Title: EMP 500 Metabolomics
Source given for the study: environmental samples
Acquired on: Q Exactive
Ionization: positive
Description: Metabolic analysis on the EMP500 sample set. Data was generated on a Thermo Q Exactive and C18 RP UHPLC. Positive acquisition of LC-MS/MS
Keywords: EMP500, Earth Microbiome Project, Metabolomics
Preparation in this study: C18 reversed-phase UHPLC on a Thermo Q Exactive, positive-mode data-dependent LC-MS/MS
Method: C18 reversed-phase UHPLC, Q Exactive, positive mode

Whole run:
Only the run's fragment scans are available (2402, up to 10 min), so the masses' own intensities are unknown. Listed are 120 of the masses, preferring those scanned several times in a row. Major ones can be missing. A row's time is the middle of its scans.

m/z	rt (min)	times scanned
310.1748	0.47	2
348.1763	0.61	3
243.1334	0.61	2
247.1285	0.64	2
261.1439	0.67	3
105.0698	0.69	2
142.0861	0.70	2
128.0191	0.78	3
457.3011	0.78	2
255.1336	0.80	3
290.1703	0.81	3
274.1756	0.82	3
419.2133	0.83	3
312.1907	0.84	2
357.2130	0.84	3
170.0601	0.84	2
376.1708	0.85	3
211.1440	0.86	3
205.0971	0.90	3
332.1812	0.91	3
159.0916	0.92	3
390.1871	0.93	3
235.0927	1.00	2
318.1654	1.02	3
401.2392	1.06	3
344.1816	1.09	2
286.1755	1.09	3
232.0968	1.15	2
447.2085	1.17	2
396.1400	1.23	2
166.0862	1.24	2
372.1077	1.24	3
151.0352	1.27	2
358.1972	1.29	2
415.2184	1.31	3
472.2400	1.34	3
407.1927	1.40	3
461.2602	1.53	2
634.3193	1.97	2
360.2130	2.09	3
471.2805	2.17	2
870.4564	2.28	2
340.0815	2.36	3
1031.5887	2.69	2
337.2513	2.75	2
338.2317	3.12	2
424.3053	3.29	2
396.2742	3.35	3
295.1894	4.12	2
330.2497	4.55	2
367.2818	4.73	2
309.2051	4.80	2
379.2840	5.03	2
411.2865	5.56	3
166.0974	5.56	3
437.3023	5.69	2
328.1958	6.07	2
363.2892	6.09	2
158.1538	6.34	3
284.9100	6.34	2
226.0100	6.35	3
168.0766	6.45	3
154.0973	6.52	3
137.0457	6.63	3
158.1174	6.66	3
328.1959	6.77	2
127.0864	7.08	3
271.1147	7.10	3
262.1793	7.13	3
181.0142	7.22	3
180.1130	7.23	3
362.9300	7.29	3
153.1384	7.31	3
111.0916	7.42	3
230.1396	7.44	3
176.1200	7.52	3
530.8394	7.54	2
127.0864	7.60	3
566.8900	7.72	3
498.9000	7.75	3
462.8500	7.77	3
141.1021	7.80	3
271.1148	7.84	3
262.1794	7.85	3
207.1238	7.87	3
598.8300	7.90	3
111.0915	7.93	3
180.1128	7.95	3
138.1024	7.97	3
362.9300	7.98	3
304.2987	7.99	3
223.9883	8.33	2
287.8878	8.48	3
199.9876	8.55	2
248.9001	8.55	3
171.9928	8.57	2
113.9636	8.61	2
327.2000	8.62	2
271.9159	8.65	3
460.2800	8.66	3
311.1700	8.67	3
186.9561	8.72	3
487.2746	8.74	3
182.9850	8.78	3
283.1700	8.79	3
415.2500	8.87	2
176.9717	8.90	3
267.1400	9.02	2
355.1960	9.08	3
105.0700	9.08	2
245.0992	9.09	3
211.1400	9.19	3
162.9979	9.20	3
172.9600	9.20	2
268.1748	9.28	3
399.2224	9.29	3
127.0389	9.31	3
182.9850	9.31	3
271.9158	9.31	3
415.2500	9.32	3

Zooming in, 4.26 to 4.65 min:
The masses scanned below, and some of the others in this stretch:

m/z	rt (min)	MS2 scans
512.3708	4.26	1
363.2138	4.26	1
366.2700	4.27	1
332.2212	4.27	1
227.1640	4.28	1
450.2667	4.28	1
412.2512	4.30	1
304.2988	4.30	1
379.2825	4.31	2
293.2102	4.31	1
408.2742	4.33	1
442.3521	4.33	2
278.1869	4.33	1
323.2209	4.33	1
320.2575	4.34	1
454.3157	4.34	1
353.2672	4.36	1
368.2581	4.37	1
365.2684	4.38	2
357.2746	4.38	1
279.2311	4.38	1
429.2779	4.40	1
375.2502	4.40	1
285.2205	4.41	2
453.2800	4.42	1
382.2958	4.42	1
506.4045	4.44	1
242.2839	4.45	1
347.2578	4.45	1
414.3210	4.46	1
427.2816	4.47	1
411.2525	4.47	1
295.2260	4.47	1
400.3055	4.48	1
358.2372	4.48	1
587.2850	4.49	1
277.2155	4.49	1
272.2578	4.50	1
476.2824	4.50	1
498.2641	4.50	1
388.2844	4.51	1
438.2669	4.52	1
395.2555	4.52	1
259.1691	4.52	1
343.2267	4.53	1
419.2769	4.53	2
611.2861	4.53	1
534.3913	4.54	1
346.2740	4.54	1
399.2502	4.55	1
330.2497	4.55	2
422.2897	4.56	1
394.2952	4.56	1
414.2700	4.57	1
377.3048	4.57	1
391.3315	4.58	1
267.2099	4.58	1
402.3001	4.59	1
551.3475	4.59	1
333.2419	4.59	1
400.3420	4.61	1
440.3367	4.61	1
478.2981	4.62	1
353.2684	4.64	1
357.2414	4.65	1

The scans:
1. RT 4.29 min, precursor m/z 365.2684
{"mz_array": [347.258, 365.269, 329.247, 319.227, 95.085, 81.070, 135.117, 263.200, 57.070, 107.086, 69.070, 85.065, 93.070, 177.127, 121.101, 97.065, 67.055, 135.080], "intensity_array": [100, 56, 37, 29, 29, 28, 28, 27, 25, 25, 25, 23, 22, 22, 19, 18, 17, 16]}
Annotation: Likely formula C22H36O4 ([M+H]+, ion C22H37O4+).
Peak assignments: 57.070 = C4H9+; 67.055 = C5H7+; 69.070 = C5H9+; 81.070 = C6H9+; 85.065 = C5H9O+; 93.070 = C7H9+; 95.085 = C7H11+; 97.065 = C6H9O+; 107.086 = C8H11+; 121.101 = C9H13+; 135.080 = C9H11O+; 135.117 = C10H15+; 177.127 = C12H17O+; 263.200 = C17H27O2+; 319.227 = C20H31O3+; 329.247 = C22H33O2+; 347.258 = C22H35O3+; 365.269 = C22H37O4+ (precursor)

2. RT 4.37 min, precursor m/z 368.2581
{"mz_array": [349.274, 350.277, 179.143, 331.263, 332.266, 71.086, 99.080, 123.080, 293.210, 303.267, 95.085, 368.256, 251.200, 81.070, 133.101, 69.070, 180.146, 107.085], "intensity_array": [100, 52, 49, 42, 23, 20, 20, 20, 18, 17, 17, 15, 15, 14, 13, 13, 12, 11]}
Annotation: Best ion formula, uncertain: C24H34NO2+. This scan alone may not settle the call. Much of the strong signal is not assigned to this ion.

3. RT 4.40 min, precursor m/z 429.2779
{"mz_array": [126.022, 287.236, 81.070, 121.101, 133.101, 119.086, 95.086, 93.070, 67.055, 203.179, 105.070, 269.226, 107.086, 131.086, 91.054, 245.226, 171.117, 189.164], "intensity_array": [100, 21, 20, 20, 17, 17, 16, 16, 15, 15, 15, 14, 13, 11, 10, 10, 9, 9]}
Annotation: A weak lead: FA 20:4 amide of taurine, C22H37NO4S, [M+NH4]+.
Peak assignments: 67.055 = C5H7+; 81.070 = C6H9+; 91.054 = C7H7+; 93.070 = C7H9+; 95.086 = C7H11+; 105.070 = C8H9+; 107.086 = C8H11+; 119.086 = C9H11+; 121.101 = C9H13+; 126.022 = C2H8NO3S+; 131.086 = C10H11+; 133.101 = C10H13+; 171.117 = C13H15+; 189.164 = C14H21+; 203.179 = C15H23+; 245.226 = C18H29+; 269.226 = C20H29+; 287.236 = C20H31O+

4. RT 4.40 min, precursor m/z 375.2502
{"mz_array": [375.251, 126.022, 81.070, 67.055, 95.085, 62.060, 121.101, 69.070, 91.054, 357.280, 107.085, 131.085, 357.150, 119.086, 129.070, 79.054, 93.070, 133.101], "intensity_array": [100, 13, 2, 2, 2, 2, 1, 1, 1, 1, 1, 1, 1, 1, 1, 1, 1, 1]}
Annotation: The ion is C21H36NaO4+. This scan alone may not settle the call.

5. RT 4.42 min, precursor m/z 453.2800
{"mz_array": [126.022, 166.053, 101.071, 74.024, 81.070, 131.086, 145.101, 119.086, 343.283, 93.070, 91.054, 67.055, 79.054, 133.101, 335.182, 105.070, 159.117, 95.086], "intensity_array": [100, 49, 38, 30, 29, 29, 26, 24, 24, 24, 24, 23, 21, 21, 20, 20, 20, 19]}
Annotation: By mass alone: 159.117 C12H15+, 145.101 C11H13+, 133.101 C10H13+, 131.086 C10H11+, 119.086 C9H11+, 105.070 C8H9+, 101.071 C4H9N2O+, 95.086 C7H11+, 93.070 C7H9+, 91.054 C7H7+, 81.070 C6H9+, 79.054 C6H7+, 74.024 C2H4NO2+, 67.055 C5H7+. Commonly read as 91.054 (benzyl or tropylium), though other structures fit.

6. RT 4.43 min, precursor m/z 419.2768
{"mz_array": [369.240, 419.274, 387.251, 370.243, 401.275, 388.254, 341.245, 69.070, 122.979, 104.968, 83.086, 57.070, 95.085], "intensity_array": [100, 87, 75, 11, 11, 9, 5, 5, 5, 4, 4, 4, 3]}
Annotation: Likely formula C23H40O5 ([M+Na]+, ion C23H40NaO5+). Class: Fatty Acyls.
Peak assignments: 69.070 = C5H9+; 83.086 = C6H11+; 341.245 = C21H34NaO2+; 387.251 = C22H36NaO4+; 419.274 = C23H40NaO5+ (precursor)

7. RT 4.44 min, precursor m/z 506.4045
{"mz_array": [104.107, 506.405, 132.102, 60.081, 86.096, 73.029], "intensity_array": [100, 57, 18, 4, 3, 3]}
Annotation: Level 4: C27H56NO7+.

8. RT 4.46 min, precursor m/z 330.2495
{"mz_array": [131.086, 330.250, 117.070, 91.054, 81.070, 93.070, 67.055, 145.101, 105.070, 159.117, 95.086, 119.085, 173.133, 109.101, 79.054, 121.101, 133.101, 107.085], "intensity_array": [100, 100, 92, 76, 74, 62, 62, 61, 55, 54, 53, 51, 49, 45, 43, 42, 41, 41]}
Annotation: Best ion formula, uncertain: C22H33O2+. The selected precursor is its M+1 isotope peak.

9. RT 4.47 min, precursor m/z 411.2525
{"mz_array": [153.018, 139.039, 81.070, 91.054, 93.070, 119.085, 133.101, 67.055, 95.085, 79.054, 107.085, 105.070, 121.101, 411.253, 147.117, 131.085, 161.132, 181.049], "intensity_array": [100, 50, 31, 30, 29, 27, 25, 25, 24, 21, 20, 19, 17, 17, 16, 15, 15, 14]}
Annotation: Likely formula C26H34O4 ([M+H]+, ion C26H35O4+).
Possible structures (probability): CCC=CCC=CCC=CCC=CCC=CCCCC(=O)c1c(O)cc(O)cc1O as [M+H]+ 49%; CCCC(O)CC=CCC=CCC=CCC=CCCCC(=O)c1c(O)cc(O)cc1O as [M+H-H2O]+ 3%; none of these 48%
Peak assignments: 67.055 = C5H7+; 79.054 = C6H7+; 81.070 = C6H9+; 91.054 = C7H7+; 93.070 = C7H9+; 95.085 = C7H11+; 105.070 = C8H9+; 107.085 = C8H11+; 119.085 = C9H11+; 121.101 = C9H13+; 131.085 = C10H11+; 133.101 = C10H13+; 139.039 = C7H7O3+; 147.117 = C11H15+; 153.018 = C7H5O4+; 161.132 = C12H17+; 181.049 = C9H9O4+; 411.253 = C26H35O4+ (precursor)

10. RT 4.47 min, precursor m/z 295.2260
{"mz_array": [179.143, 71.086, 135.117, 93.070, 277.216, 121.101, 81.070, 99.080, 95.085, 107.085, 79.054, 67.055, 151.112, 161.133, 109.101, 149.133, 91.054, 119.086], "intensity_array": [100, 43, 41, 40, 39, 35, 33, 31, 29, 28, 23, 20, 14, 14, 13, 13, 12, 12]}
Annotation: Lipid FA 18:3;O (C18H30O3, [M+H]+), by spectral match. Class: fatty acid.
Peak assignments: 67.055 = C5H7+; 71.086 = C5H11+; 79.054 = C6H7+; 81.070 = C6H9+; 91.054 = C7H7+; 93.070 = C7H9+; 95.085 = C7H11+; 99.080 = C6H11O+; 107.085 = C8H11+; 109.101 = C8H13+; 119.086 = C9H11+; 121.101 = C9H13+; 135.117 = C10H15+; 149.133 = C11H17+; 151.112 = C10H15O+; 161.133 = C12H17+; 179.143 = C12H19O+; 277.216 = C18H29O2+

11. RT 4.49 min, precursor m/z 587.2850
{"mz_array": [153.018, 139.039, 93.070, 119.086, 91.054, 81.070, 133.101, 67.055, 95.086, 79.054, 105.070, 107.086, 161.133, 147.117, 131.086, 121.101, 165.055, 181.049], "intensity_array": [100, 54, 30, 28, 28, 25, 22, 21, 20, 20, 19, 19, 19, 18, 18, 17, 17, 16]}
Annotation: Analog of 3Beta-Acetoxydeoxodihydrogedunin (CC(=O)OC1CCC2(C)C(CC(OC(C)=O)C3(C)C2CCC2(C)C(c4ccoc4)OC(=O)C4OC423)C1(C)C); mass difference +58.0055, +C2H2O2. Likely C32H42O10, observed as [M+H]+. The scaffold is a hypothesis.
Peak assignments: 67.055 = C5H7+; 79.054 = C6H7+; 81.070 = C6H9+; 91.054 = C7H7+; 93.070 = C7H9+; 95.086 = C7H11+; 105.070 = C8H9+; 107.086 = C8H11+; 119.086 = C9H11+; 121.101 = C9H13+; 131.086 = C10H11+; 133.101 = C10H13+; 139.039 = C7H7O3+; 147.117 = C11H15+; 153.018 = C7H5O4+

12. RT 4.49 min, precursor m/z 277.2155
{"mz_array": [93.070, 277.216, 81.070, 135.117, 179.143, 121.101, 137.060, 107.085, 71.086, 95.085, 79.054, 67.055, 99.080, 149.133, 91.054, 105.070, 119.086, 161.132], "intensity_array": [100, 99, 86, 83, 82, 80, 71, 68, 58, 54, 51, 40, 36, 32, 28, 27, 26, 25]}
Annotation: Appears at about the same time as scan 10, and the two masses fit one molecule, C18H30O3, as [M+H]+ there and [M+H-H2O]+ here. That would make the ion C18H29O2+.
Peak assignments: 67.055 = C5H7+; 71.086 = C5H11+; 79.054 = C6H7+; 81.070 = C6H9+; 91.054 = C7H7+; 93.070 = C7H9+; 95.085 = C7H11+; 99.080 = C6H11O+; 105.070 = C8H9+; 107.085 = C8H11+; 119.086 = C9H11+; 121.101 = C9H13+; 135.117 = C10H15+; 137.060 = C8H9O2+; 149.133 = C11H17+; 161.132 = C12H17+; 179.143 = C12H19O+; 277.216 = C18H29O2+ (precursor)

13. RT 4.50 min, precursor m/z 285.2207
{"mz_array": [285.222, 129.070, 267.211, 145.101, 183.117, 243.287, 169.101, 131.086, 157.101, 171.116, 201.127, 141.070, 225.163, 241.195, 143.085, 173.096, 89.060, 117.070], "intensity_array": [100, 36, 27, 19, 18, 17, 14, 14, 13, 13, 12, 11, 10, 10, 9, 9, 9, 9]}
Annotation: The ion is C20H29O+.
Peak assignments: 117.070 = C9H9+; 129.070 = C10H9+; 131.086 = C10H11+; 141.070 = C11H9+; 143.085 = C11H11+; 145.101 = C11H13+; 157.101 = C12H13+; 169.101 = C13H13+; 171.116 = C13H15+; 173.096 = C12H13O+; 183.117 = C14H15+; 201.127 = C14H17O+; 225.163 = C17H21+; 241.195 = C18H25+; 267.211 = C20H27+; 285.222 = C20H29O+ (precursor)

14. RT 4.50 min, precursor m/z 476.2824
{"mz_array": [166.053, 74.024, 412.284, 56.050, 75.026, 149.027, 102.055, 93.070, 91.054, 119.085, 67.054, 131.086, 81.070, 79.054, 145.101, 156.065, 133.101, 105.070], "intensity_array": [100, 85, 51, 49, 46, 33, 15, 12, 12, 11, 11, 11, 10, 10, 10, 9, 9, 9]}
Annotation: Likely formula C27H41NO4S ([M+H]+, ion C27H42NO4S+). Class: Carboxylic acids and derivatives.
Peak assignments: 56.050 = C3H6N+; 67.054 = C5H7+; 74.024 = C2H4NO2+; 75.026 = C3H7S+; 79.054 = C6H7+; 81.070 = C6H9+; 91.054 = C7H7+; 93.070 = C7H9+; 102.055 = C4H8NO2+; 105.070 = C8H9+; 119.085 = C9H11+; 131.086 = C10H11+; 133.101 = C10H13+; 145.101 = C11H13+; 149.027 = C5H9O3S+; 156.065 = C7H10NO3+; 166.053 = C5H12NO3S+; 412.284 = C26H38NO3+

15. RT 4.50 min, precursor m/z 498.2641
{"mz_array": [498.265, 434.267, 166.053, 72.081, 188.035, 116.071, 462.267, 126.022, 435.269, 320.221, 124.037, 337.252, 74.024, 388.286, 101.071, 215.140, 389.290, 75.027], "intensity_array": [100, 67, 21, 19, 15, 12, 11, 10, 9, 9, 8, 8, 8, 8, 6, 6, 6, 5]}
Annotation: Appears at about the same time as scan 14, and together they fit one molecule, C27H41NO4S, as [M+H]+ there and [M+Na]+ here. The ion is then C27H41NNaO4S+.
Peak assignments: 72.081 = C4H10N+; 74.024 = C2H4NO2+; 75.027 = C3H7S+; 116.071 = C5H10NO2+; 124.037 = C4H7NNaO2+; 126.022 = C2H8NO3S+; 166.053 = C5H12NO3S+; 188.035 = C5H11NNaO3S+; 215.140 = C13H20NaO+; 388.286 = C24H38NO3+; 434.267 = C26H37NNaO3+; 498.265 = C27H41NNaO4S+ (precursor)

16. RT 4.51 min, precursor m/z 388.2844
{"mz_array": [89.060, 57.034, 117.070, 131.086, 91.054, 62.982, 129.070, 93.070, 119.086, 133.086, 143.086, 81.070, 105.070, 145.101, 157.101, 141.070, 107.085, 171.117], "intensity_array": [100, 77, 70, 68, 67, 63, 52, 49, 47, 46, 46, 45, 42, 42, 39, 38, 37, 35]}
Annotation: Likely formula C24H34O3 ([M+NH4]+, ion C24H38NO3+).
Peak assignments: 57.034 = C3H5O+; 81.070 = C6H9+; 91.054 = C7H7+; 93.070 = C7H9+; 105.070 = C8H9+; 107.085 = C8H11+; 117.070 = C9H9+; 119.086 = C9H11+; 129.070 = C10H9+; 131.086 = C10H11+; 141.070 = C11H9+; 143.086 = C11H11+; 145.101 = C11H13+; 157.101 = C12H13+; 171.117 = C13H15+

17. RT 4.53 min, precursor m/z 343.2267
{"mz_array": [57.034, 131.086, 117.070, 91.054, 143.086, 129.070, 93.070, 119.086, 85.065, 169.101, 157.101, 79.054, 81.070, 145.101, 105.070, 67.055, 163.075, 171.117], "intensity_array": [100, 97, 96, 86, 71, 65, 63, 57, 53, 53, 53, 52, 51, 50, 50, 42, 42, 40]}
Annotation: The ion is C22H31O3+.
Peak assignments: 57.034 = C3H5O+; 67.055 = C5H7+; 79.054 = C6H7+; 81.070 = C6H9+; 85.065 = C5H9O+; 91.054 = C7H7+; 93.070 = C7H9+; 105.070 = C8H9+; 117.070 = C9H9+; 119.086 = C9H11+; 129.070 = C10H9+; 131.086 = C10H11+; 143.086 = C11H11+; 145.101 = C11H13+; 157.101 = C12H13+; 163.075 = C10H11O2+; 169.101 = C13H13+; 171.117 = C13H15+

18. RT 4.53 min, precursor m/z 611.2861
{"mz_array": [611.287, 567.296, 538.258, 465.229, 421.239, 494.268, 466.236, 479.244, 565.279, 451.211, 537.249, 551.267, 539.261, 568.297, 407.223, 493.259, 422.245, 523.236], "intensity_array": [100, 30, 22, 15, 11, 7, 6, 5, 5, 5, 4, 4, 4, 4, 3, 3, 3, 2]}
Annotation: Likely formula C35H38N4O6 ([M+H]+, ion C35H39N4O6+). Class: Tetrapyrroles and derivatives.
Possible structures for C35H38N4O6 [M+H]+ (probability): CCC1=C(C)C2=NC1=CC1=NC(=C(CC(=O)OC)C3=NC(=CC4=NC(=C2)C(CC)=C4C)C(C)C3CCC(=O)O)C(C(=O)O)=C1C (in silico) 6%; CCC1c2cc3[nH]c4c(c3C)C(=O)C(C(=O)O)c4c3nc(cc4[nH]c(cc(n2)C1C)c(C(C)=O)c4C)C(C)C3CCC(=O)OC 6%; none of these 88%
Peak assignments: 465.229 = C29H29N4O2+; 479.244 = C30H31N4O2+; 494.268 = C33H36NO3+; 537.249 = C32H33N4O4+; 538.258 = C34H36NO5+; 551.267 = C33H35N4O4+; 565.279 = C34H37N4O4+; 567.296 = C34H39N4O4+; 611.287 = C35H39N4O6+ (precursor)

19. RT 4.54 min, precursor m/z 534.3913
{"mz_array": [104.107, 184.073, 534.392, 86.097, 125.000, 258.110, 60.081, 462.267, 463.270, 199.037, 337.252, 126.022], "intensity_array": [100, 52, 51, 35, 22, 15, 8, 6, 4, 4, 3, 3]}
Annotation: Likely formula C28H56NO6P ([M+H]+, ion C28H57NO6P+). Class: Glycerophospholipids.
Peak assignments: 60.081 = C3H10N+; 86.097 = C5H12N+; 104.107 = C5H14NO+; 125.000 = C2H6O4P+; 184.073 = C5H15NO4P+; 258.110 = C8H21NO6P+; 534.392 = C28H57NO6P+ (precursor)

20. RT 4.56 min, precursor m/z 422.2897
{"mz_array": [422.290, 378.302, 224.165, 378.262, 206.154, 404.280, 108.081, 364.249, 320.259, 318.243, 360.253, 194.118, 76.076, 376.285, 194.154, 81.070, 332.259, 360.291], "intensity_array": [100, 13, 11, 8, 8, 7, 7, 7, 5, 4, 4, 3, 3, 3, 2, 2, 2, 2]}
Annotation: The ion is C24H40NO5+.
Peak assignments: 76.076 = C3H10NO+; 81.070 = C6H9+; 108.081 = C7H10N+; 194.118 = C11H16NO2+; 194.154 = C12H20NO+; 206.154 = C13H20NO+; 224.165 = C13H22NO2+; 318.243 = C20H32NO2+; 320.259 = C20H34NO2+; 332.259 = C21H34NO2+; 360.253 = C22H34NO3+; 360.291 = C23H38NO2+; 364.249 = C21H34NO4+; 376.285 = C23H38NO3+; 378.262 = C22H36NO4+; 378.302 = C23H40NO3+; 404.280 = C24H38NO4+; 422.290 = C24H40NO5+ (precursor)

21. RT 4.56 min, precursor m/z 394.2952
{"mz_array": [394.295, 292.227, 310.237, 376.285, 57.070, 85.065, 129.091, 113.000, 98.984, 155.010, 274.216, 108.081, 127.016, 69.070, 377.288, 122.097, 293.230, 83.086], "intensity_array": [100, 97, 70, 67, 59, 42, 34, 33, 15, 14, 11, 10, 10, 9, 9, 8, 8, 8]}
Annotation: The ion is C23H40NO4+.
Peak assignments: 57.070 = C4H9+; 69.070 = C5H9+; 83.086 = C6H11+; 85.065 = C5H9O+; 108.081 = C7H10N+; 122.097 = C8H12N+; 129.091 = C7H13O2+; 274.216 = C18H28NO+; 292.227 = C18H30NO2+; 310.237 = C18H32NO3+; 376.285 = C23H38NO3+; 394.295 = C23H40NO4+ (precursor)

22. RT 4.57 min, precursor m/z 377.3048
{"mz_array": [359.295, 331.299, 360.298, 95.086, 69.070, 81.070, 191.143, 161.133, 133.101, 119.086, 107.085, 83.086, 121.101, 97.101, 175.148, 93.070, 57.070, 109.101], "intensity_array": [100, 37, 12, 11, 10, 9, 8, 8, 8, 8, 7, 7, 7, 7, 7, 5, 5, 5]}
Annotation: The ion is C24H41O3+.
Possible structures for C24H40O3 [M+H]+ (probability): CCCCCc1oc(C=CCCCCCCCCCCC(=O)O)c(C)c1C (in silico) 12%; none of these 88%
Peak assignments: 57.070 = C4H9+; 69.070 = C5H9+; 81.070 = C6H9+; 83.086 = C6H11+; 93.070 = C7H9+; 95.086 = C7H11+; 97.101 = C7H13+; 107.085 = C8H11+; 109.101 = C8H13+; 119.086 = C9H11+; 121.101 = C9H13+; 133.101 = C10H13+; 161.133 = C12H17+; 175.148 = C13H19+; 191.143 = C13H19O+; 331.299 = C23H39O+; 359.295 = C24H39O2+

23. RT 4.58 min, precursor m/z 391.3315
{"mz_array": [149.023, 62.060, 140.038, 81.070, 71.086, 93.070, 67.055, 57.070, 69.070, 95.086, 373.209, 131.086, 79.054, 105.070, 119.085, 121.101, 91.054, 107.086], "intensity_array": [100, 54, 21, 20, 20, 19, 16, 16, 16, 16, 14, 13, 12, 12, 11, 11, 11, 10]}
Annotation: Best ion formula, uncertain: C24H43N2O2+. Another ion of the same compound would help confirm this.
Peak assignments: 57.070 = C4H9+; 62.060 = C2H8NO+; 67.055 = C5H7+; 69.070 = C5H9+; 71.086 = C5H11+; 79.054 = C6H7+; 81.070 = C6H9+; 91.054 = C7H7+; 93.070 = C7H9+; 95.086 = C7H11+; 105.070 = C8H9+; 107.086 = C8H11+; 119.085 = C9H11+; 121.101 = C9H13+; 131.086 = C10H11+

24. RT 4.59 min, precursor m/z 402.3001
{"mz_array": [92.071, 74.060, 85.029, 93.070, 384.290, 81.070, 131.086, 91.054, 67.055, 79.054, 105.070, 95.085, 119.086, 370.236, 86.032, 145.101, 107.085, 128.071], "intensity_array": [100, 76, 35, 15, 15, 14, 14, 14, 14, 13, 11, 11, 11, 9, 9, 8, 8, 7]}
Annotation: The ion is C25H40NO3+.
Peak assignments: 67.055 = C5H7+; 74.060 = C3H8NO+; 79.054 = C6H7+; 81.070 = C6H9+; 85.029 = C4H5O2+; 91.054 = C7H7+; 92.071 = C3H10NO2+; 93.070 = C7H9+; 95.085 = C7H11+; 105.070 = C8H9+; 107.085 = C8H11+; 119.086 = C9H11+; 128.071 = C6H10NO2+; 131.086 = C10H11+; 145.101 = C11H13+; 384.290 = C25H38NO2+

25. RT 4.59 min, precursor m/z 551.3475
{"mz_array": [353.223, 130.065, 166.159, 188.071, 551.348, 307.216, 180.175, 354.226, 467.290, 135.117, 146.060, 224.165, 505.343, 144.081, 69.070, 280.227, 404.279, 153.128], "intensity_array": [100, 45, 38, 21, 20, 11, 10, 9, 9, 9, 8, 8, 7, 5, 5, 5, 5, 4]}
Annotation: Best ion formula, uncertain: C33H47N2O5+.
Peak assignments: 69.070 = C5H9+; 130.065 = C9H8N+; 135.117 = C10H15+; 144.081 = C10H10N+; 146.060 = C9H8NO+; 166.159 = C11H20N+; 180.175 = C12H22N+; 188.071 = C11H10NO2+; 224.165 = C13H22NO2+; 280.227 = C17H30NO2+; 307.216 = C21H27N2+; 353.223 = C22H29N2O2+; 404.279 = C24H38NO4+; 467.290 = C28H39N2O4+; 505.343 = C32H45N2O3+; 551.348 = C33H47N2O5+ (precursor)

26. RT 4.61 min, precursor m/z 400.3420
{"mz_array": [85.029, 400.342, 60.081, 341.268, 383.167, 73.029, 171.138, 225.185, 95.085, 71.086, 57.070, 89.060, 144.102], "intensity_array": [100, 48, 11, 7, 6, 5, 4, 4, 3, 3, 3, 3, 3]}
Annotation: acylcarnitine; CAR 16:0; C23H45NO4; [M+H]+.
Peak assignments: 60.081 = C3H10N+; 73.029 = C3H5O2+; 85.029 = C4H5O2+; 171.138 = C10H19O2+; 225.185 = C14H25O2+; 341.268 = C20H37O4+; 400.342 = C23H46NO4+ (precursor)

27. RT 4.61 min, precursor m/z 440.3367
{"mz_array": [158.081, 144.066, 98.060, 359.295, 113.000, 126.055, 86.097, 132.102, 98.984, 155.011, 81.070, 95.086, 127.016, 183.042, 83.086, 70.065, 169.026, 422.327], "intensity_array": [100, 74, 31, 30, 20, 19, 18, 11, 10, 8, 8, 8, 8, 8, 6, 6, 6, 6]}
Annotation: The ion is C25H46NO5+.
Peak assignments: 70.065 = C4H8N+; 81.070 = C6H9+; 83.086 = C6H11+; 86.097 = C5H12N+; 95.086 = C7H11+; 98.060 = C5H8NO+; 126.055 = C6H8NO2+; 132.102 = C6H14NO2+; 144.066 = C6H10NO3+; 158.081 = C7H12NO3+; 359.295 = C24H39O2+; 422.327 = C25H44NO4+

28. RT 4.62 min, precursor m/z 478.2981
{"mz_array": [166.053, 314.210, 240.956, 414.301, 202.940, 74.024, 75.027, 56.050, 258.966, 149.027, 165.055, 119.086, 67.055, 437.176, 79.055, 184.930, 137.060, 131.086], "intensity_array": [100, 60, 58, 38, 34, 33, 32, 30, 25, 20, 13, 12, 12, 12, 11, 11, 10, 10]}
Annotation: Best ion formula, uncertain: C27H44NO4S+.
Peak assignments: 56.050 = C3H6N+; 67.055 = C5H7+; 74.024 = C2H4NO2+; 75.027 = C3H7S+; 79.055 = C6H7+; 119.086 = C9H11+; 131.086 = C10H11+; 137.060 = C8H9O2+; 149.027 = C5H9O3S+; 165.055 = C9H9O3+; 166.053 = C5H12NO3S+; 314.210 = C20H28NO2+; 414.301 = C26H40NO3+

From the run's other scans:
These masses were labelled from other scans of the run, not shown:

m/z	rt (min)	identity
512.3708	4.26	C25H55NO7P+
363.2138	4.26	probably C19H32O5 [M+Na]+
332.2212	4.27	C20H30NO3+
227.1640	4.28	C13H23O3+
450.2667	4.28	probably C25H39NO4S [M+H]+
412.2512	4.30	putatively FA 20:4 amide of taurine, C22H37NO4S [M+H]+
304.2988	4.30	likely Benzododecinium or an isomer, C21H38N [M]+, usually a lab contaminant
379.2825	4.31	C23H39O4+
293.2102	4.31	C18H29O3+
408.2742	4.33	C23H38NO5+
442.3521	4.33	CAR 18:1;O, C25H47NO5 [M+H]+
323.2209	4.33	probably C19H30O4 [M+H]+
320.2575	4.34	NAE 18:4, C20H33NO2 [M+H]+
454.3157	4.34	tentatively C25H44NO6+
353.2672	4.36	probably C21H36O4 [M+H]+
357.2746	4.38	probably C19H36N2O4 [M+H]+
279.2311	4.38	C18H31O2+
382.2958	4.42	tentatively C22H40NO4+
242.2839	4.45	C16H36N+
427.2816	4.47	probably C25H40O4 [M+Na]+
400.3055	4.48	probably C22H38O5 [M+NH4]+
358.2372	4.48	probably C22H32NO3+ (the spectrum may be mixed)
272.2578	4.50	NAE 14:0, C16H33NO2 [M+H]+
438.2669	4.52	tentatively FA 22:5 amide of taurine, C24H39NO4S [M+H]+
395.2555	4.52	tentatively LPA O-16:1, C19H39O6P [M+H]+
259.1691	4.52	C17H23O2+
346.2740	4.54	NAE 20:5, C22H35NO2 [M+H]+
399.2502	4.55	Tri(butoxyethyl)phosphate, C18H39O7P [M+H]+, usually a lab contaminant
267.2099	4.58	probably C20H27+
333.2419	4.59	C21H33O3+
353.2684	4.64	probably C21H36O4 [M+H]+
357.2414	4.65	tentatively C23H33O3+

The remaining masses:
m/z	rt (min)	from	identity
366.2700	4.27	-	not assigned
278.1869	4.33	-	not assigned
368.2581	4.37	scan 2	tentatively C24H34NO2+ (the spectrum may be mixed)
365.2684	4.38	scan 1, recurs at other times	probably C22H36O4 [M+H]+ (perhaps background, or a peak's tail)
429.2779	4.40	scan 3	tentatively FA 20:4 amide of taurine, C22H37NO4S [M+NH4]+
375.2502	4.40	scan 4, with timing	probably [M+Na]+ of the molecule that gives 353.2672 (C21H36O4)
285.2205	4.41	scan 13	C20H29O+
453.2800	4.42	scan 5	not assigned
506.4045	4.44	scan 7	C27H56NO7+
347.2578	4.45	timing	probably [M+H-2H2O]+ of the molecule that gives 400.3055 (C22H38O5)
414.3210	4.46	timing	probably [M+NH4]+ of the molecule that gives 419.2769 (C23H40O5)
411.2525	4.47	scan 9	probably C26H34O4 [M+H]+
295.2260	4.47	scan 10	putatively FA 18:3;O, C18H30O3 [M+H]+
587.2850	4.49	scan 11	probably C32H42O10 [M+H]+
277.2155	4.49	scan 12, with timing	probably [M+H-H2O]+ of the molecule that gives 295.2260 (putatively FA 18:3;O)
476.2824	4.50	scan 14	probably C27H41NO4S [M+H]+
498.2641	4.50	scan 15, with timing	probably [M+Na]+ of the molecule that gives 476.2824 (C27H41NO4S)
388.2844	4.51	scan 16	probably C24H34O3 [M+NH4]+
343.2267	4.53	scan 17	C22H31O3+
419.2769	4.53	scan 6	probably C23H40O5 [M+Na]+
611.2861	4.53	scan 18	probably C35H38N4O6 [M+H]+
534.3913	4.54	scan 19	probably C28H56NO6P [M+H]+
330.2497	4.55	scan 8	perhaps an isotope peak of C22H33O2+
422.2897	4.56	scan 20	C24H40NO5+
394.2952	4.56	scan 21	C23H40NO4+
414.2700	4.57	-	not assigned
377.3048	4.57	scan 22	C24H41O3+
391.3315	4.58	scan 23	tentatively C24H43N2O2+
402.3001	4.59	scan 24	C25H40NO3+
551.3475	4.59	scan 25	tentatively C33H47N2O5+
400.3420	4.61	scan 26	CAR 16:0, C23H45NO4 [M+H]+
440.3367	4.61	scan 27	C25H46NO5+
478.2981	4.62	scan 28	tentatively C27H44NO4S+

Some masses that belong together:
- At 4.36 min, 2 masses probably come from one molecule, C21H36O4: 353.2672 [M+H]+ and 375.2502 [M+Na]+.
- At 4.47 min, 2 masses probably come from one molecule, putatively FA 18:3;O (C18H30O3): 295.2260 [M+H]+ and 277.2155 [M+H-H2O]+.
- At 4.48 min, 2 masses probably come from one molecule, C22H38O5: 400.3055 [M+NH4]+ and 347.2578 [M+H-2H2O]+.
- At 4.50 min, 2 masses probably come from one molecule, C27H41NO4S: 476.2824 [M+H]+ and 498.2641 [M+Na]+.
- At 4.53 min, 2 masses probably come from one molecule, C23H40O5: 419.2769 [M+Na]+ and 414.3210 [M+NH4]+.